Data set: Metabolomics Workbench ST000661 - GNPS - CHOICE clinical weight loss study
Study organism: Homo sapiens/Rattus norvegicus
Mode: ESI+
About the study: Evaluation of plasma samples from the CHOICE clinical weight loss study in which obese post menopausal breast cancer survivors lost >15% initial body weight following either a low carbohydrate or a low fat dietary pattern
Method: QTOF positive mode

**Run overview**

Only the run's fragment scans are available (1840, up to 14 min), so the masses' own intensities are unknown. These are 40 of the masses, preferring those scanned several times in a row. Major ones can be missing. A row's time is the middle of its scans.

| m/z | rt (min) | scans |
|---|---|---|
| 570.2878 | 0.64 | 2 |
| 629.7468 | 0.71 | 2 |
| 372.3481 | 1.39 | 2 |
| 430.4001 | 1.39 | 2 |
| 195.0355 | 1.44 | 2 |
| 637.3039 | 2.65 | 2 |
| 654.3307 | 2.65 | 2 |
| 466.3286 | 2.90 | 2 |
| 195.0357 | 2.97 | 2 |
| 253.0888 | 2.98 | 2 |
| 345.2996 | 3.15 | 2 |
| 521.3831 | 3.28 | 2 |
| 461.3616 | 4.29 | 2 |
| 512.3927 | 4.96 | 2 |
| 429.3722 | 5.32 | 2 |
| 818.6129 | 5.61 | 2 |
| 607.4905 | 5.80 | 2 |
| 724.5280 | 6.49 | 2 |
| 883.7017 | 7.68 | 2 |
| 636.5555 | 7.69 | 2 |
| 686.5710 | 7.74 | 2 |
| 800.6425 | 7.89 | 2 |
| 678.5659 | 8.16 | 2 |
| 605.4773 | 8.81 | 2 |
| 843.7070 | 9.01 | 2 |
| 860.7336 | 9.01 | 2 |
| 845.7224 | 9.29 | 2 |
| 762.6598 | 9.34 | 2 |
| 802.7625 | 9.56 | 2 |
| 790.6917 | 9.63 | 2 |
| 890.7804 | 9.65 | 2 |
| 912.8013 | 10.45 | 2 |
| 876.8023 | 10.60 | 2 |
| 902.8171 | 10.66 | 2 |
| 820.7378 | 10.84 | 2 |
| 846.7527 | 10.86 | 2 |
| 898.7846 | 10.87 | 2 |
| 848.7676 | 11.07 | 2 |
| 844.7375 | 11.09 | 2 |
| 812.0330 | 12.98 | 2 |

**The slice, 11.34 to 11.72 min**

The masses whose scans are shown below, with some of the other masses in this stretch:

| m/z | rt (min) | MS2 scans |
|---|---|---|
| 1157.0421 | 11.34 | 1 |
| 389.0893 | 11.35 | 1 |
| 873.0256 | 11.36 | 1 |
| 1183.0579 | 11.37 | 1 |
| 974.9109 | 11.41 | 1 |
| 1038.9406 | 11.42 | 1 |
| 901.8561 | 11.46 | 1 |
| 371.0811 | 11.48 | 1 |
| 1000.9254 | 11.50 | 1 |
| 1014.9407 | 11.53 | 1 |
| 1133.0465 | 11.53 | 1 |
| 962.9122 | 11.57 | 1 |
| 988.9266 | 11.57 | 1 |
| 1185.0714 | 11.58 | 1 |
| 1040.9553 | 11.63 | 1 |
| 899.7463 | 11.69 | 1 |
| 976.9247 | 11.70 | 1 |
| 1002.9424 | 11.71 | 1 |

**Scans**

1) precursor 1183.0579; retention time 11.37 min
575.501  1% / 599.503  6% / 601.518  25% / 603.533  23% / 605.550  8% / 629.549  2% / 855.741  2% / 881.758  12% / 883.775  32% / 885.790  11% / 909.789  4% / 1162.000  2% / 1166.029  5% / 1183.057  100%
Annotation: Ion C75H140NO8+, likely [M+NH4]+ of C75H136O8; structure open. Estimated probability 0.94. Class: Glycerolipids.
Fragment ions:
m/z 855.741 C55H99O6+
m/z 881.758 C57H101O6+
m/z 883.775 C57H103O6+
m/z 885.790 C57H105O6+
m/z 909.789 C59H105O6+
m/z 1166.029 C75H137O8+
m/z 1183.057 C75H140NO8+ precursor

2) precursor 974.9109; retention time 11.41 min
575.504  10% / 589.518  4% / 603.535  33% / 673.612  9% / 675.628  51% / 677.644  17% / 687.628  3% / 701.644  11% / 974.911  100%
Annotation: Lipid: TG 59:2 (C62H116O6, [M+NH4]+). Only the total of carbons and double bonds is known.
Fragment ions:
m/z 575.504 C37H67O4+
m/z 589.518 C38H69O4+
m/z 603.535 C39H71O4+
m/z 673.612 C44H81O4+
m/z 675.628 C44H83O4+
m/z 677.644 C44H85O4+
m/z 687.628 C45H83O4+
m/z 701.644 C46H85O4+
m/z 974.911 C62H120NO6+ precursor

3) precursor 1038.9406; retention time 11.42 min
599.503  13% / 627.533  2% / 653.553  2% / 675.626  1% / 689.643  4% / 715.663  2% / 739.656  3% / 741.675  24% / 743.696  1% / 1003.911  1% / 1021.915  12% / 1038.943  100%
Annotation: Ion C67H124NO6+, likely [M+NH4]+ of C67H120O6; structure open. Estimated probability 0.92. Class: Glycerolipids.
Fragment ions:
m/z 599.503 C39H67O4+
m/z 627.533 C41H71O4+
m/z 653.553 C43H73O4+
m/z 675.626 C44H83O4+
m/z 689.643 C45H85O4+
m/z 715.663 C47H87O4+
m/z 741.675 C49H89O4+
m/z 743.696 C49H91O4+
m/z 1003.911 C67H119O5+
m/z 1021.915 C67H121O6+
m/z 1038.943 C67H124NO6+ precursor

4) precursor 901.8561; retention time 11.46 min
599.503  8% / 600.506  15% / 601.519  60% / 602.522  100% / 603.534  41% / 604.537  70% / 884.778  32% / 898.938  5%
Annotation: Tentative composition C59H113O5+. Another ion of the same compound would help confirm this.

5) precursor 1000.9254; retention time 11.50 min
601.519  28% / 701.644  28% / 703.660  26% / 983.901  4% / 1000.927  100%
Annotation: Level 3: TG 61:3 | C64H118O6 | [M+NH4]+.
Fragment ions:
m/z 601.519 C39H69O4+
m/z 701.644 C46H85O4+
m/z 703.660 C46H87O4+
m/z 983.901 C64H119O6+
m/z 1000.927 C64H122NO6+ precursor

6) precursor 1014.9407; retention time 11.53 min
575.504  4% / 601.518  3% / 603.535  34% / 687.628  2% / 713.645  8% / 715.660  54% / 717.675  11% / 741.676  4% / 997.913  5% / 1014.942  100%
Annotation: [M+NH4]+ of TG 62:3, C65H120O6 (rule-based lipid annotation). Only the total of carbons and double bonds is known.
Fragment ions:
m/z 575.504 C37H67O4+
m/z 601.518 C39H69O4+
m/z 603.535 C39H71O4+
m/z 687.628 C45H83O4+
m/z 713.645 C47H85O4+
m/z 715.660 C47H87O4+
m/z 717.675 C47H89O4+
m/z 741.676 C49H89O4+
m/z 997.913 C65H121O6+
m/z 1014.942 C65H124NO6+ precursor

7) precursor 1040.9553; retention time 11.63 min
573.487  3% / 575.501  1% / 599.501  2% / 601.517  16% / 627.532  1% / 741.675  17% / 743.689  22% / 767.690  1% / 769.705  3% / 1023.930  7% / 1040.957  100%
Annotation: Ion C67H126NO6+, likely [M+NH4]+ of C67H122O6; structure open. Estimated probability 0.92. Class: Glycerolipids.
Fragment ions:
m/z 573.487 C37H65O4+
m/z 575.501 C37H67O4+
m/z 599.501 C39H67O4+
m/z 601.517 C39H69O4+
m/z 741.675 C49H89O4+
m/z 743.689 C49H91O4+
m/z 767.690 C51H91O4+
m/z 769.705 C51H93O4+
m/z 1023.930 C67H123O6+
m/z 1040.957 C67H126NO6+ precursor

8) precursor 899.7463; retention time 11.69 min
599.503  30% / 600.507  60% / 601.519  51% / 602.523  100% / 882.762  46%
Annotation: Tentative composition C55H104KO6+. Another ion of the same compound would help confirm this.

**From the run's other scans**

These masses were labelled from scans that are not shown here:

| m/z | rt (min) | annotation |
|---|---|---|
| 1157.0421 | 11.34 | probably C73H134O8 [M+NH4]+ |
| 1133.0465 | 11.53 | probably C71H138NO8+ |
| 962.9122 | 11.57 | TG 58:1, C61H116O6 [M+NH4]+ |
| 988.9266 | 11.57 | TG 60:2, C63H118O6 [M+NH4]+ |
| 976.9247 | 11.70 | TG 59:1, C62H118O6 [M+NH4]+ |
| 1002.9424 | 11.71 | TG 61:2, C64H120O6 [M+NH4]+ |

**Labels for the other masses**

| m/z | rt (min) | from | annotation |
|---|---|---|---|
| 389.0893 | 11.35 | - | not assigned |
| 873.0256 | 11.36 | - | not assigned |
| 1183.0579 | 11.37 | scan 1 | probably C75H136O8 [M+NH4]+ |
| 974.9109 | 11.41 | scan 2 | TG 59:2, C62H116O6 [M+NH4]+ |
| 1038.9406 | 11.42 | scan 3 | probably C67H120O6 [M+NH4]+ |
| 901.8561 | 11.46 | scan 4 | tentatively C59H113O5+ |
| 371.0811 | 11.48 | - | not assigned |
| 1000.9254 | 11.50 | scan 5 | TG 61:3, C64H118O6 [M+NH4]+ |
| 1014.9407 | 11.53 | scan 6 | TG 62:3, C65H120O6 [M+NH4]+ |
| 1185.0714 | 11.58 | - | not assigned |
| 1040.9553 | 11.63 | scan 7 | probably C67H122O6 [M+NH4]+ |
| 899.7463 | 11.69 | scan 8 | tentatively C55H104KO6+ |